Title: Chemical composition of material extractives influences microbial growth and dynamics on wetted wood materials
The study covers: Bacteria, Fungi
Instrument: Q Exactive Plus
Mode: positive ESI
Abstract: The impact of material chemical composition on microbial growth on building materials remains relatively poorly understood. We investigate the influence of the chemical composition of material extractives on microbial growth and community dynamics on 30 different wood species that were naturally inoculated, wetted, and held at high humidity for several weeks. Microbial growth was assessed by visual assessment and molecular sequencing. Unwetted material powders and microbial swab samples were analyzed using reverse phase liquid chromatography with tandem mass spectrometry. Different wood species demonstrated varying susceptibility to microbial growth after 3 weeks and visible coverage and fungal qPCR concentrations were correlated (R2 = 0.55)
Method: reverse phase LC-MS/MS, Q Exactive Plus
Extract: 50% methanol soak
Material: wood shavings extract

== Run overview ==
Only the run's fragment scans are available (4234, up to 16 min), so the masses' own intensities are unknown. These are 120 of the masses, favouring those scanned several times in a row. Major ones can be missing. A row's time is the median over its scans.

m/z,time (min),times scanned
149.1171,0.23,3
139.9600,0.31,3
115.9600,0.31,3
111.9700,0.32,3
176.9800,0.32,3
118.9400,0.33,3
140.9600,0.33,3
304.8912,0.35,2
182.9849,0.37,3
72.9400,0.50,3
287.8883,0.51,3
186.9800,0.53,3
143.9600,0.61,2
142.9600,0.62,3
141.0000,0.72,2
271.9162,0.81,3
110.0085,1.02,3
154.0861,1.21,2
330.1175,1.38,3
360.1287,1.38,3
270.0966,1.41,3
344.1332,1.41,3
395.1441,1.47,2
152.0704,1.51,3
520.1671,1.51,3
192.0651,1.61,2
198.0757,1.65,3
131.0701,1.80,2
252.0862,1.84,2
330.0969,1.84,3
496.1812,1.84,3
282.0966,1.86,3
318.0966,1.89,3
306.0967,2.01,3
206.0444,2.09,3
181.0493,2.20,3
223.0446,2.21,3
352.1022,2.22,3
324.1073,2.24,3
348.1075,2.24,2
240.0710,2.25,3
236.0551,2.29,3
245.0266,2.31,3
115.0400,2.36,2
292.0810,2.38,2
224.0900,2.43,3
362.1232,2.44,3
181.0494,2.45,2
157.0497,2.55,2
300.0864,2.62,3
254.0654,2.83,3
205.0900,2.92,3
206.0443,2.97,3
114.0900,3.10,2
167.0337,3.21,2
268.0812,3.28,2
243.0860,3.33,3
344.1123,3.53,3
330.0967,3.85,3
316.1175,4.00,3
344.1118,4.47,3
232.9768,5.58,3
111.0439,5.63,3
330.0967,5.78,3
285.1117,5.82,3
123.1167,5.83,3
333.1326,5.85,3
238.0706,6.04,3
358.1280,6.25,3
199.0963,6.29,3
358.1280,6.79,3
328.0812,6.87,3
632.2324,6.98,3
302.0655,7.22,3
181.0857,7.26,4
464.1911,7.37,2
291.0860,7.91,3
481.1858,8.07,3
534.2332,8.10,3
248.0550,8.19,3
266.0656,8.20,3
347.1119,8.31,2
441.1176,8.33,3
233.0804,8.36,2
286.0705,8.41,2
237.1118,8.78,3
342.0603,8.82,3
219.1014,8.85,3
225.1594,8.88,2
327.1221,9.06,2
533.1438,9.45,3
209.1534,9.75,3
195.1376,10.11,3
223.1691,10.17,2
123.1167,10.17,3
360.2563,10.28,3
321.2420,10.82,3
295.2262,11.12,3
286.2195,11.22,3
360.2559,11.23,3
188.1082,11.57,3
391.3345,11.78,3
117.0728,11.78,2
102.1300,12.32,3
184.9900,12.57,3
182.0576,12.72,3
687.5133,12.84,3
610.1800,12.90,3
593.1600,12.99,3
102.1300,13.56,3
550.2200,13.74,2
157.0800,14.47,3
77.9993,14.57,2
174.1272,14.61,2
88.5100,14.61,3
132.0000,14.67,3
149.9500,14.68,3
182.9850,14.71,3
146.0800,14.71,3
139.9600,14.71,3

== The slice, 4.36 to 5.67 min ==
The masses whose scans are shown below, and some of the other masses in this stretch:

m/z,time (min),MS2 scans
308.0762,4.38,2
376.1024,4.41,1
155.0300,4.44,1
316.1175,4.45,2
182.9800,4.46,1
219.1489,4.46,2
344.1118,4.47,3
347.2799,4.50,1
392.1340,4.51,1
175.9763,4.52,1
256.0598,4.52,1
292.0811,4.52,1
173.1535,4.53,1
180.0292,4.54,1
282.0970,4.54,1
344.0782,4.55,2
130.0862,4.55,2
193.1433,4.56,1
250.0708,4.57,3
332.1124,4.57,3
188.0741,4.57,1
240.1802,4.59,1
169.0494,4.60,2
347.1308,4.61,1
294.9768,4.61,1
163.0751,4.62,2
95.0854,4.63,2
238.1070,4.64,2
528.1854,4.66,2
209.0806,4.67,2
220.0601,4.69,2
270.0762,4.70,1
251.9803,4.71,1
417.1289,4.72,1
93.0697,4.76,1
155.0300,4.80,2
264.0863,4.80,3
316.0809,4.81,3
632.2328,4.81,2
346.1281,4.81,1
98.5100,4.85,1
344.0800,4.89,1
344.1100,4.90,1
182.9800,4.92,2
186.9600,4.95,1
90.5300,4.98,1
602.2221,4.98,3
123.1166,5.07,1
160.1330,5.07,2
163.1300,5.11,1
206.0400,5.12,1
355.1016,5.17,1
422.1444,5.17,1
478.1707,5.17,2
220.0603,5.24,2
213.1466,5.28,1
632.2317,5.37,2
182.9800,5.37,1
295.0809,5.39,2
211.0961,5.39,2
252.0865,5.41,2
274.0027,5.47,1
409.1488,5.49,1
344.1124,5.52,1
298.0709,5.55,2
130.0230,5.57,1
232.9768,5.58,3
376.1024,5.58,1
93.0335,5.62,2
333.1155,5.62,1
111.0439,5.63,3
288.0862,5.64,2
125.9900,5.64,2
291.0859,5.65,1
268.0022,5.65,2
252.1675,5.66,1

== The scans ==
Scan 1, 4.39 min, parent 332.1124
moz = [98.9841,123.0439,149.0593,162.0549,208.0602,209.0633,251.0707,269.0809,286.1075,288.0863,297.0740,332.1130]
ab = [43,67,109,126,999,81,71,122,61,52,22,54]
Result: Ion C17H18NO6+, likely [M+H]+ of C17H17NO6; structure open.
Peak formulas, by exact mass: 123.0439 = C7H7O2+ | 149.0593 = C9H9O2+ | 162.0549 = C9H8NO2+ | 208.0602 = C10H10NO4+ | 251.0707 = C16H11O3+ | 269.0809 = C16H13O4+ (CH5NO2 lost) | 286.1075 = C16H16NO4+ (CH2O2 lost) | 288.0863 = C15H14NO5+ (C2H4O lost) | 332.1130 = precursor
Ranked candidates for C17H17NO6 [M+H]+: O=C(O)C1(Cc2ccc(O)c(O)c2)NCCc2cc(O)c(O)cc21 (16%) | O=C(O)C1Cc2cc(O)c(O)cc2C(Cc2ccc(O)c(O)c2)N1 (in silico) (16%) | none of these (68%)

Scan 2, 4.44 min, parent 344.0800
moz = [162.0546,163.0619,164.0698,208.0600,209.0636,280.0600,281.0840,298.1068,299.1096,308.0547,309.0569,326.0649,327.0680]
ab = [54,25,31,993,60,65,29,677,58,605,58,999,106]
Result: Ion formula probably C17H15ClN3O3+.

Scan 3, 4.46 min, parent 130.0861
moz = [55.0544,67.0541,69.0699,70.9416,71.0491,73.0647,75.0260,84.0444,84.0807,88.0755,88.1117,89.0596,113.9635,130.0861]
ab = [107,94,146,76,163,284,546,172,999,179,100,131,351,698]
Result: Ion C6H12NO2+, likely [M+H]+ of C6H11NO2; structure open.
Peak formulas, by exact mass: 55.0544 = C4H7+ (C2H5NO2 lost) | 67.0541 = C5H7+ (CH5NO2 lost) | 69.0699 = C5H9+ (CH3NO2 lost) | 71.0491 = C4H7O+ (C2H5NO lost) | 73.0647 = C4H9O+ (C2H3NO lost) | 84.0444 = C4H6NO+ (C2H6O lost) | 84.0807 = C5H10N+ (CH2O2 lost) | 88.0755 = C4H10NO+ (C2H2O lost) | 89.0596 = C4H9O2+ (C2H3N lost) | 130.0861 = precursor

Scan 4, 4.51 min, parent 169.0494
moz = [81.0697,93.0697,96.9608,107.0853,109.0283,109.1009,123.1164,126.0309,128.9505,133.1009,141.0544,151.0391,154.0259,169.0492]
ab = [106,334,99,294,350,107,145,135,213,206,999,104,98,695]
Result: Ion C8H9O4+, likely [M+H]+ of C8H8O4; structure open.
Peak formulas, by exact mass: 81.0697 = C6H9+ (C2O4 lost) | 109.0283 = C6H5O2+ (C2H4O2 lost) | 126.0309 = C6H6O3+• | 141.0544 = C7H9O3+ (CO lost) | 151.0391 = C8H7O3+ (H2O lost) | 169.0492 = precursor
Ranked candidates for C8H8O4 [M+H]+: 2,6-Dimethoxyquinone, COC1=CC(=O)C=C(OC)C1=O (16%) | 2,5-Dimethoxy-1,4-benzoquinone, COC1=CC(=O)C(OC)=CC1=O (10%) | 4,5-dimethoxycyclohexa-3,5-diene-1,2-dione, COC1=CC(=O)C(=O)C=C1OC (4%) | 3,5-dimethoxycyclohexa-3,5-diene-1,2-dione, COC1=CC(=O)C(=O)C(OC)=C1 (4%) | none of these (66%)

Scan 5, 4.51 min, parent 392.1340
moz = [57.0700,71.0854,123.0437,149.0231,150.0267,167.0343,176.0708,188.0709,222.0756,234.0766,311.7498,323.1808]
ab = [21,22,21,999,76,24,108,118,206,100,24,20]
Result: Candidate ion formulas, none certain: C19H22NO8+, score 0.88. If C19H22NO8+: fragments: 234.0766 C12H12NO4+, 222.0756 C11H12NO4+, 188.0709 C11H10NO2+, 176.0708 C10H10NO2+, 149.0231 C8H5O3+. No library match.

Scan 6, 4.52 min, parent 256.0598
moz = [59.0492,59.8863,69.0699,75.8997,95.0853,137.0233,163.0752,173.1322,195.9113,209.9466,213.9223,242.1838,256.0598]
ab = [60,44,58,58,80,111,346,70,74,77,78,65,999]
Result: By mass alone: 69.0699 C5H9+, 59.0492 C3H7O+. No formula scored well. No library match.

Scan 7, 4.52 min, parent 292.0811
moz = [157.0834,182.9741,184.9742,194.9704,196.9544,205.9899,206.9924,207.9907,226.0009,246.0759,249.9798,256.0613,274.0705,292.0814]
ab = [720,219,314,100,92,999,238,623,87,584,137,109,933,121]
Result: Ion formula probably C14H14NO6+. Much of the strong signal is not assigned to this ion.

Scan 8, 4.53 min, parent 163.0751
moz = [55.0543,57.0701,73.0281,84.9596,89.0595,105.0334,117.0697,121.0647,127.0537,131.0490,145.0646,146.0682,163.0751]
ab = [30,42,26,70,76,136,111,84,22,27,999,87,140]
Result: Composition C10H11O2+; not identified further.
Peak formulas, by exact mass: 105.0334 = C7H5O+ (C3H6O lost) | 117.0697 = C9H9+ (CH2O2 lost) | 121.0647 = C8H9O+ (C2H2O lost) | 145.0646 = C10H9O+ (H2O lost) | 163.0751 = precursor

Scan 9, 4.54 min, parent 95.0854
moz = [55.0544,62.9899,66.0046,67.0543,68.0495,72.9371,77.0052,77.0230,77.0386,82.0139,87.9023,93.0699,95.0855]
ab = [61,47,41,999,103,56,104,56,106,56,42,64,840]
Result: Composition C7H11+; not identified further.
Peak formulas, by exact mass: 55.0544 = C4H7+ (C3H4 lost) | 67.0543 = C5H7+ (C2H4 lost) | 95.0855 = precursor

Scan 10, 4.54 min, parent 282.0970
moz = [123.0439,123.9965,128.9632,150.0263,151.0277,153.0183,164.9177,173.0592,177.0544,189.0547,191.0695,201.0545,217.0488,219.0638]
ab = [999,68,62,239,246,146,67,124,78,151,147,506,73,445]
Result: Ion C13H16NO6+, likely [M+NH4]+ of C13H12O6; structure open.
Peak formulas, by exact mass: 123.0439 = C7H7O2+ | 153.0183 = C7H5O4+ | 173.0592 = C11H9O2+ | 177.0544 = C10H9O3+ | 189.0547 = C11H9O3+ (C2H7NO3 lost) | 191.0695 = C11H11O3+ (C2H5NO3 lost) | 201.0545 = C12H9O3+ | 217.0488 = C12H9O4+ | 219.0638 = C12H11O4+ (CH5NO2 lost)

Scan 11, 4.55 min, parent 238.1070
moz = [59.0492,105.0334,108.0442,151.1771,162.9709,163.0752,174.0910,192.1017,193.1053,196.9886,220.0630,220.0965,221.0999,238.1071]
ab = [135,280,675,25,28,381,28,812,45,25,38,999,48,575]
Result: Ion C12H16NO4+, likely [M+H]+ of C12H15NO4; structure open.
Peak formulas, by exact mass: 59.0492 = C3H7O+ | 105.0334 = C7H5O+ | 108.0442 = C6H6NO+ | 163.0752 = C10H11O2+ (C2H5NO2 lost) | 192.1017 = C11H14NO2+ (CH2O2 lost) | 220.0965 = C12H14NO3+ (H2O lost) | 238.1071 = precursor
Ranked candidates for C12H15NO4 [M+H]+: CC1OC(=O)C(n2c(C=O)ccc2CO)C1C (26%) | CC1OC(=O)Cn2c(C=O)ccc2C(O)C1C (23%) | 4-(4-hydroxyanilino)-2,2-dimethyl-4-oxobutanoic acid, CC(C)(CC(=O)Nc1ccc(O)cc1)C(=O)O (4%) | 6-(4-hydroxyanilino)-6-oxohexanoic acid, O=C(O)CCCCC(=O)Nc1ccc(O)cc1 (3%) | none of these (44%)

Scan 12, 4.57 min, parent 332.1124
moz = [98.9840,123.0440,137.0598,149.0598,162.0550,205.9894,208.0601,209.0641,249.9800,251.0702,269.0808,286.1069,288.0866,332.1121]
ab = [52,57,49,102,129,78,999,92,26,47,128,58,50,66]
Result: Ion C17H18NO6+, likely [M+H]+ of C17H17NO6; structure open. Class: Isoquinolines and derivatives.
Peak formulas, by exact mass: 123.0440 = C7H7O2+ | 137.0598 = C8H9O2+ | 149.0598 = C9H9O2+ | 162.0550 = C9H8NO2+ | 208.0601 = C10H10NO4+ | 251.0702 = C16H11O3+ | 269.0808 = C16H13O4+ (CH5NO2 lost) | 286.1069 = C16H16NO4+ (CH2O2 lost) | 288.0866 = C15H14NO5+ (C2H4O lost) | 332.1121 = precursor
Ranked candidates for C17H17NO6 [M+H]+: O=C(O)C1(Cc2ccc(O)c(O)c2)NCCc2cc(O)c(O)cc21 (16%) | O=C(O)C1Cc2cc(O)c(O)cc2C(Cc2ccc(O)c(O)c2)N1 (in silico) (16%) | none of these (68%)

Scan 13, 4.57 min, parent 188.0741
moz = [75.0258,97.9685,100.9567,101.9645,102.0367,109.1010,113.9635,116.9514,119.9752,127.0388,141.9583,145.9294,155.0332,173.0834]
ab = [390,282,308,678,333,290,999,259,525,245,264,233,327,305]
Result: By mass alone: 109.1010 C8H13+. No formula scored well. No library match.

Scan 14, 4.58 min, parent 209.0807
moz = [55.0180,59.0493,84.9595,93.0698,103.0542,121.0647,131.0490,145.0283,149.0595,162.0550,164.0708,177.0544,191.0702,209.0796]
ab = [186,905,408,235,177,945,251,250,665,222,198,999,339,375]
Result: Composition C11H13O4+; not identified further.
Peak formulas, by exact mass: 55.0180 = C3H3O+ | 59.0493 = C3H7O+ | 93.0698 = C7H9+ | 103.0542 = C8H7+ | 121.0647 = C8H9O+ (C3H4O3 lost) | 131.0490 = C9H7O+ (C2H6O3 lost) | 145.0283 = C9H5O2+ | 149.0595 = C9H9O2+ (C2H4O2 lost) | 177.0544 = C10H9O3+ (CH4O lost) | 191.0702 = C11H11O3+ (H2O lost) | 209.0796 = precursor

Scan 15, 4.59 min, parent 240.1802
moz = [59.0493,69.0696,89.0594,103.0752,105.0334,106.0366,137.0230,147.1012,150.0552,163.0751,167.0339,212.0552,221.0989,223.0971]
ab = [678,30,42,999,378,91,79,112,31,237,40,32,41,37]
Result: Best structure, with high confidence: Tetraglyme, COCCOCCOCCOCCOC (C10H22O5, [M+NH4]+).
Peak formulas, by exact mass: 59.0493 = C3H7O+ | 89.0594 = C4H9O2+ from *COCCOC | 103.0752 = C5H11O2+ from *CCOCCOC | 147.1012 = C7H15O3+ from *CCOCCOCCOC
Ranked candidates for C10H22O5 [M+NH4]+: Tetraglyme, COCCOCCOCCOCCOC (95%) | none of these (5%)

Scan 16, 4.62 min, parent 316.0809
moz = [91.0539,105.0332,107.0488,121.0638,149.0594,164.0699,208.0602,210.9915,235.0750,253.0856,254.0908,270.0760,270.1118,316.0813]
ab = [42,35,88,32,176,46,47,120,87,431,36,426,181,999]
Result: Ion formula probably C16H14NO6+.

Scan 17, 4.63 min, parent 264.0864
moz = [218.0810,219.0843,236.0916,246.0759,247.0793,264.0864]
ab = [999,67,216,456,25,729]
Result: Ion C13H14NO5+, likely [M+H]+ of C13H13NO5; structure open.
Peak formulas, by exact mass: 218.0810 = C12H12NO3+ (CH2O2 lost) | 236.0916 = C12H14NO4+ (CO lost) | 246.0759 = C13H12NO4+ (H2O lost) | 264.0864 = precursor

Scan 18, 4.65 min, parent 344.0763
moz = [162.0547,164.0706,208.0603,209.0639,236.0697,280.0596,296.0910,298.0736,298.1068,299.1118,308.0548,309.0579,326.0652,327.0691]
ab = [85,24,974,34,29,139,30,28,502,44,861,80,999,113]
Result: Ion C17H14NO7+, likely [M+H]+ of C17H13NO7; structure open.
Peak formulas, by exact mass: 162.0547 = C9H8NO2+ | 208.0603 = C10H10NO4+ | 280.0596 = C16H10NO4+ (CH2O2 + H2O lost) | 308.0548 = C17H10NO5+ (2 H2O lost) | 326.0652 = C17H12NO6+ (H2O lost)

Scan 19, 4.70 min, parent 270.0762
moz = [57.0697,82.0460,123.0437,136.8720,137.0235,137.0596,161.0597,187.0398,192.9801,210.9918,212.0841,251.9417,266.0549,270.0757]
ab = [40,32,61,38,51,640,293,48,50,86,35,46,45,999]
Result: Best formula C15H11NO4 as [M+H]+; not identified further.
Peak formulas, by exact mass: 123.0437 = C7H7O2+ | 137.0235 = C7H5O3+ | 161.0597 = C10H9O2+ | 187.0398 = C11H7O3+ (C4H5NO lost) | 270.0757 = precursor

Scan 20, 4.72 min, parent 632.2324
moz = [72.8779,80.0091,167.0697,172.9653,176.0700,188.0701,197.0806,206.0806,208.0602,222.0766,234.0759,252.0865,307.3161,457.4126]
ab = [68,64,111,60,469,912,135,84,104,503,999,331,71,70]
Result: Candidate ion formulas, none certain: C31H38NO13+, score 0.49. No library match.

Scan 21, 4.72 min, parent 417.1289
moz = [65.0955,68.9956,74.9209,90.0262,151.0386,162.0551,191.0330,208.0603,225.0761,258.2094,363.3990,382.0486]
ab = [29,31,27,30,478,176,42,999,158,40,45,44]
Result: Ion C20H21N2O8+, likely [M+H]+ of C20H20N2O8; structure open.
Peak formulas, by exact mass: 151.0386 = C8H7O3+ | 162.0551 = C9H8NO2+ | 191.0330 = C10H7O4+ | 208.0603 = C10H10NO4+ | 225.0761 = C11H13O5+

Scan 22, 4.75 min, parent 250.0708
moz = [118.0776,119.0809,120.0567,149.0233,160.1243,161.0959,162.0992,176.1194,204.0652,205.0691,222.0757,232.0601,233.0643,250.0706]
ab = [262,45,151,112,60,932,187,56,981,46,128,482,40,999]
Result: Ion C12H12NO5+, likely [M+H]+ of C12H11NO5; structure open.
Peak formulas, by exact mass: 118.0776 = C9H10+• | 120.0567 = C8H8O+• | 149.0233 = C8H5O3+ | 204.0652 = C11H10NO3+ (CH2O2 lost) | 222.0757 = C11H12NO4+ (CO lost) | 232.0601 = C12H10NO4+ (H2O lost) | 250.0706 = precursor

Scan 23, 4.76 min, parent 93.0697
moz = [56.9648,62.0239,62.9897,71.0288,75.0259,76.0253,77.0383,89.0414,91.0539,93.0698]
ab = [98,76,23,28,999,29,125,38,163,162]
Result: Composition C7H9+; not identified further. Much of the strong signal is not assigned to this ion.

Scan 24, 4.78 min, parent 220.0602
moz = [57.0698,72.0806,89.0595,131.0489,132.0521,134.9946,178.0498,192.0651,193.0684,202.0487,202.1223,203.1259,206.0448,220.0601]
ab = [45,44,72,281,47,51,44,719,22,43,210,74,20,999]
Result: Ion C11H10NO4+, likely [M+H]+ of C11H9NO4; structure open.
Peak formulas, by exact mass: 131.0489 = C9H7O+ (C2H3NO3 lost) | 178.0498 = C9H8NO3+ (C2H2O lost) | 192.0651 = C10H10NO3+ (CO lost) | 202.0487 = C11H8NO3+ (H2O lost) | 220.0601 = precursor
Ranked candidates for C11H9NO4 [M+H]+: 4-hydroxy-8-methoxyquinoline-2-carboxylic acid, COc1cccc2c(O)cc(C(=O)O)nc12 (12%) | none of these (88%)

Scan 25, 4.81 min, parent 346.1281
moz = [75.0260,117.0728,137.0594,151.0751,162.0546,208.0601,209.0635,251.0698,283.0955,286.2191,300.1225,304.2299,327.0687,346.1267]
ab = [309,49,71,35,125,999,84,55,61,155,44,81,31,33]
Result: [M+H]+ of C18H19NO6; a weak lead is COc1ccc(CC2NC(C(=O)O)Cc3cc(O)c(O)cc32)cc1O or something close to it. Class: Isoquinolines and derivatives.
Peak formulas, by exact mass: 137.0594 = C8H9O2+ | 162.0546 = C9H8NO2+ | 208.0601 = C10H10NO4+ | 251.0698 = C16H11O3+ | 283.0955 = C17H15O4+ (CH5NO2 lost) | 300.1225 = C17H18NO4+ (CH2O2 lost) | 346.1267 = precursor
Ranked candidates for C18H19NO6 [M+H]+: COc1ccc(CC2NC(C(=O)O)Cc3cc(O)c(O)cc32)cc1O (22%) | COc1cc(CC2NC(C(=O)O)Cc3cc(O)c(O)cc32)ccc1O (9%) | COc1ccc(CC2(C(=O)O)NCCc3cc(O)c(O)cc32)cc1O (4%) | none of these (65%)

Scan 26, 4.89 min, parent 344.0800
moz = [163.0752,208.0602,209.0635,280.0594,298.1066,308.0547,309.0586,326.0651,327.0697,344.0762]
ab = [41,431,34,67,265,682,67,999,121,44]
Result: Ion formula probably C17H15ClN3O3+.

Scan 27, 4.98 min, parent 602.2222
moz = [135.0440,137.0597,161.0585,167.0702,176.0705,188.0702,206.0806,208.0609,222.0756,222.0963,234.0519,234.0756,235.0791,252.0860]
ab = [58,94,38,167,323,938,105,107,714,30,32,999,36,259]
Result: Candidate ion formulas, none certain: C30H36NO12+, score 0.46. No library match.

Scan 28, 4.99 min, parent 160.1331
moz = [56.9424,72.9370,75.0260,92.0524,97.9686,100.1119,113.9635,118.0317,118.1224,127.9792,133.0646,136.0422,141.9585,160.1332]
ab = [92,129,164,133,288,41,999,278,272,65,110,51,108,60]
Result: Composition C8H18NO2+; not identified further. Much of the strong signal is not assigned to this ion.

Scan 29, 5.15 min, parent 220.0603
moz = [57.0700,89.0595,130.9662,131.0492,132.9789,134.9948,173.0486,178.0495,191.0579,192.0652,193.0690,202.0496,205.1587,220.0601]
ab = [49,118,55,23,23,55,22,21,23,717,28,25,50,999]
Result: Ion C11H10NO4+, likely [M+H]+ of C11H9NO4; structure open. Class: Quinolines and derivatives.
Peak formulas, by exact mass: 192.0652 = C10H10NO3+ (CO lost) | 220.0601 = precursor
Ranked candidates for C11H9NO4 [M+H]+: 4-hydroxy-8-methoxyquinoline-2-carboxylic acid, COc1cccc2c(O)cc(C(=O)O)nc12 (26%) | COc1cc(C(=O)O)nc2c(O)cccc12 (6%) | 6-Methoxykynurenic acid, COc1ccc2[nH]c(C(=O)O)cc(=O)c2c1 (6%) | 7-Methoxy-4-oxo-1,4-dihydroquinoline-2-carboxylic acid, COc1ccc2c(=O)cc(C(=O)O)[nH]c2c1 (3%) | none of these (59%)

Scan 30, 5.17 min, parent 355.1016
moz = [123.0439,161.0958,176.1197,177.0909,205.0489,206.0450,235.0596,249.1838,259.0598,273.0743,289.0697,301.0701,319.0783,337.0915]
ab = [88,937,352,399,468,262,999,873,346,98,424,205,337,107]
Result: Ion C16H19O9+, likely [M+H]+ of C16H18O9; structure open.
Peak formulas, by exact mass: 123.0439 = C7H7O2+ | 161.0958 = C11H13O+ | 176.1197 = C12H16O+• | 177.0909 = C11H13O2+ | 205.0489 = C11H9O4+ | 235.0596 = C12H11O5+ | 259.0598 = C14H11O5+ | 273.0743 = C15H13O5+ | 289.0697 = C15H13O6+ | 301.0701 = C16H13O6+ (3 H2O lost) | 337.0915 = C16H17O8+ (H2O lost)
Ranked candidates for C16H18O9 [M+H]+: Biflorin, Cc1cc(=O)c2c(O)c(C3OC(CO)C(O)C(O)C3O)c(O)cc2o1 (34%) | Isobiflorin, Cc1cc(=O)c2c(O)cc(O)c(C3OC(CO)C(O)C(O)C3O)c2o1 (8%) | none of these (58%)

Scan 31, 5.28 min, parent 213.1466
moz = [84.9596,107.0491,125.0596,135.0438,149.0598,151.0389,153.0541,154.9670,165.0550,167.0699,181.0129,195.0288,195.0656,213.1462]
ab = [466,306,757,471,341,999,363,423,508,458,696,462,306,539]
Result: Ion formula probably C10H22NaO3+. This ion alone may not settle the call. Much of the strong signal is not assigned to this ion.

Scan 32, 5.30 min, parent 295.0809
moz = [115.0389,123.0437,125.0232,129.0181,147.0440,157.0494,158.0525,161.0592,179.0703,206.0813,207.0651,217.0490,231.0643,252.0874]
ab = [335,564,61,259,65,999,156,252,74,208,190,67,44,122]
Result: Composition C14H15O7+; not identified further.
Peak formulas, by exact mass: 115.0389 = C5H7O3+ | 123.0437 = C7H7O2+ | 125.0232 = C6H5O3+ | 129.0181 = C5H5O4+ | 147.0440 = C9H7O2+ | 157.0494 = C7H9O4+ | 161.0592 = C10H9O2+ | 179.0703 = C10H11O3+ | 207.0651 = C11H11O4+ (C3H4O3 lost) | 217.0490 = C12H9O4+ (C2H6O3 lost) | 231.0643 = C13H11O4+ (CH2O2 + H2O lost)

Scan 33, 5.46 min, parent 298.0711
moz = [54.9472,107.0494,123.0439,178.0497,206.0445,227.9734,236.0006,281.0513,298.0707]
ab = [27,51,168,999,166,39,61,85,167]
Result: Ion C16H12NO5+, likely [M+H]+ of C16H11NO5; structure open.
Peak formulas, by exact mass: 107.0494 = C7H7O+ | 123.0439 = C7H7O2+ | 178.0497 = C9H8NO3+ | 206.0445 = C10H8NO4+ (C6H4O lost) | 298.0707 = precursor
Ranked candidates for C16H11NO5 [M+H]+: O=C(c1ccc(O)c(O)c1)c1nccc2cc(O)c(O)cc12 (43%) | N#CC(=Cc1ccc(O)c(O)c1)C(=O)c1ccc(O)c(O)c1 (19%) | none of these (38%)

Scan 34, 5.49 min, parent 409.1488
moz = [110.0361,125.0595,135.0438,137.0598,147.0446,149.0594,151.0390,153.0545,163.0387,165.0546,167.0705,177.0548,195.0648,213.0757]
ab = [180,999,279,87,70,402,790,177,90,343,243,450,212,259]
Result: Ion C20H25O9+, likely [M+H]+ of C20H24O9; structure open.
Peak formulas, by exact mass: 110.0361 = C6H6O2+• | 125.0595 = C7H9O2+ | 135.0438 = C8H7O2+ | 137.0598 = C8H9O2+ | 147.0446 = C9H7O2+ | 149.0594 = C9H9O2+ | 151.0390 = C8H7O3+ | 153.0545 = C8H9O3+ | 163.0387 = C9H7O3+ | 165.0546 = C9H9O3+ | 167.0705 = C9H11O3+ | 177.0548 = C10H9O3+ | 195.0648 = C10H11O4+ | 213.0757 = C10H13O5+
Ranked candidates for C20H24O9 [M+H]+: COc1cc(C(=O)C(CO)Oc2ccc(C(O)C(O)CO)cc2OC)ccc1O (in silico) (8%) | COc1cc(C(O)C(CO)Oc2c(OC)cc(C(=O)CO)cc2OC)ccc1O (3%) | none of these (89%)

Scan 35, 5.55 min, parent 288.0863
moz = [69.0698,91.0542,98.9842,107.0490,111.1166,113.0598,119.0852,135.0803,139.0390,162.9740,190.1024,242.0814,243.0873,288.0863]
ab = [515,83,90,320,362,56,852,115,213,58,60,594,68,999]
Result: Ion formula probably C15H14NO5+.
Peak formulas, by exact mass: 69.0698 = C5H9+ | 91.0542 = C7H7+ | 107.0490 = C7H7O+ | 113.0598 = C6H9O2+ | 119.0852 = C9H11+ | 135.0803 = C9H11O+ | 139.0390 = C7H7O3+ | 242.0814 = C14H12NO3+ (CH2O2 lost) | 288.0863 = precursor

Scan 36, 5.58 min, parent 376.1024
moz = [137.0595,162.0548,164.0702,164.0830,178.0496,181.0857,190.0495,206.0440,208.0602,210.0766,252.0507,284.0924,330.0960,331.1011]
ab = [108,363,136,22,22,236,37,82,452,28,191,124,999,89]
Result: Composition C18H18NO8+; not identified further. Class: Carboxylic acids and derivatives.
Peak formulas, by exact mass: 137.0595 = C8H9O2+ | 162.0548 = C9H8NO2+ | 164.0702 = C9H10NO2+ | 181.0857 = C10H13O3+ | 206.0440 = C10H8NO4+ | 208.0602 = C10H10NO4+ | 252.0507 = C11H10NO6+ | 284.0924 = C16H14NO4+ (C2H4O4 lost) | 330.0960 = C17H16NO6+ (CH2O2 lost)

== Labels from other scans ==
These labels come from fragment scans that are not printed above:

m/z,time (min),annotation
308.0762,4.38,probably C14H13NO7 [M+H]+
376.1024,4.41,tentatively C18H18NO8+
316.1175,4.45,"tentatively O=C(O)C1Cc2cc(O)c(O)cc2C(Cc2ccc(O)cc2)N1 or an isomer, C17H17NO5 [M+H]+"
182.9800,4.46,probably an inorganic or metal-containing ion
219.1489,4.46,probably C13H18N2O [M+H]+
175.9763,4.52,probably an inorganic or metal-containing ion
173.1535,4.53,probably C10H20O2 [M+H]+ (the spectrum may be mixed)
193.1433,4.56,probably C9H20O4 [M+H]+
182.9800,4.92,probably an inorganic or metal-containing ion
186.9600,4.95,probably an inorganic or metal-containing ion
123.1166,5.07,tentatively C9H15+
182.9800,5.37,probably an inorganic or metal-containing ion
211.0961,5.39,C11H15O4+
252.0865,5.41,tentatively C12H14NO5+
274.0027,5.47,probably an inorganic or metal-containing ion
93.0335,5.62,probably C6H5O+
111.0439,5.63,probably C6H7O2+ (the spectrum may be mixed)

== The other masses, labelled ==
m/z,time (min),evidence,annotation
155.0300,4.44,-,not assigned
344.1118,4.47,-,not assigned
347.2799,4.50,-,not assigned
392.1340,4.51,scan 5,not assigned
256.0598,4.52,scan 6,not assigned
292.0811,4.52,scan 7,tentatively C14H14NO6+ (the spectrum may be mixed)
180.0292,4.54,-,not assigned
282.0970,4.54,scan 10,probably C13H12O6 [M+NH4]+
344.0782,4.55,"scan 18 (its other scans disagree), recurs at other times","probably C17H13NO7 [M+H]+ (perhaps background, or a peak's tail)"
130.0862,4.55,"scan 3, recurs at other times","probably C6H11NO2 [M+H]+ (perhaps background, or a peak's tail)"
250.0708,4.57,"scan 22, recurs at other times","probably C12H11NO5 [M+H]+ (perhaps background, or a peak's tail)"
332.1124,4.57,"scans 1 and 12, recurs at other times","probably C17H17NO6 [M+H]+ (perhaps background, or a peak's tail)"
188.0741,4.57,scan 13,not assigned
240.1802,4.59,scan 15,"Tetraglyme, C10H22O5 [M+NH4]+, usually a lab contaminant"
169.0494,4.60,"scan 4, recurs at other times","probably C8H8O4 [M+H]+ (perhaps background, or a peak's tail)"
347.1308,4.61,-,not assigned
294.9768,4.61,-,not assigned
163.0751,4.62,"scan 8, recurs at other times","C10H11O2+ (perhaps background, or a peak's tail)"
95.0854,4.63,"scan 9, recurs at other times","C7H11+ (perhaps background, or a peak's tail)"
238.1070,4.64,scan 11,probably C12H15NO4 [M+H]+
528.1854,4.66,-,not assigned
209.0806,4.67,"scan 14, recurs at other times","C11H13O4+ (perhaps background, or a peak's tail)"
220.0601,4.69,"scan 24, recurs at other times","probably C11H9NO4 [M+H]+ (perhaps background, or a peak's tail)"
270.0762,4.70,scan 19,probably C15H11NO4 [M+H]+
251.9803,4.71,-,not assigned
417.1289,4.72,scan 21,probably C20H20N2O8 [M+H]+
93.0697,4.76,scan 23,probably C7H9+ (the spectrum may be mixed)
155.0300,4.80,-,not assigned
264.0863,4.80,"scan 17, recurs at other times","probably C13H13NO5 [M+H]+ (perhaps background, or a peak's tail)"
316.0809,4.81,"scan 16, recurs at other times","tentatively C16H14NO6+ (perhaps background, or a peak's tail)"
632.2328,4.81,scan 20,not assigned
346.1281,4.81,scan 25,"tentatively COc1ccc(CC2NC(C(=O)O)Cc3cc(O)c(O)cc32)cc1O or an isomer, C18H19NO6 [M+H]+"
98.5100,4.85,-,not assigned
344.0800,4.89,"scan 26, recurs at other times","tentatively C17H15ClN3O3+ (perhaps background, or a peak's tail)"
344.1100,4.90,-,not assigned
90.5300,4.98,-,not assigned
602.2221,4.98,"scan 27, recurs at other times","not assigned (perhaps background, or a peak's tail)"
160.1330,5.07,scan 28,probably C8H18NO2+ (the spectrum may be mixed)
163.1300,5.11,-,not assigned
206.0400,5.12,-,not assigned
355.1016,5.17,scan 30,probably C16H18O9 [M+H]+
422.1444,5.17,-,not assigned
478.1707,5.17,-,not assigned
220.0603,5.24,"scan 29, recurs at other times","probably C11H9NO4 [M+H]+ (perhaps background, or a peak's tail)"
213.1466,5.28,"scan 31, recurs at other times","tentatively C10H22NaO3+ (the spectrum may be mixed) (perhaps background, or a peak's tail)"
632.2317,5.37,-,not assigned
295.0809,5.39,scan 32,C14H15O7+
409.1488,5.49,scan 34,probably C20H24O9 [M+H]+
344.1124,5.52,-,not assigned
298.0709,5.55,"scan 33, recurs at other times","probably C16H11NO5 [M+H]+ (perhaps background, or a peak's tail)"
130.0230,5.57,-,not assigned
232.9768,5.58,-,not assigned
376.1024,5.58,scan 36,C18H18NO8+
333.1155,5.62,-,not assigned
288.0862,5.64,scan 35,tentatively C15H14NO5+
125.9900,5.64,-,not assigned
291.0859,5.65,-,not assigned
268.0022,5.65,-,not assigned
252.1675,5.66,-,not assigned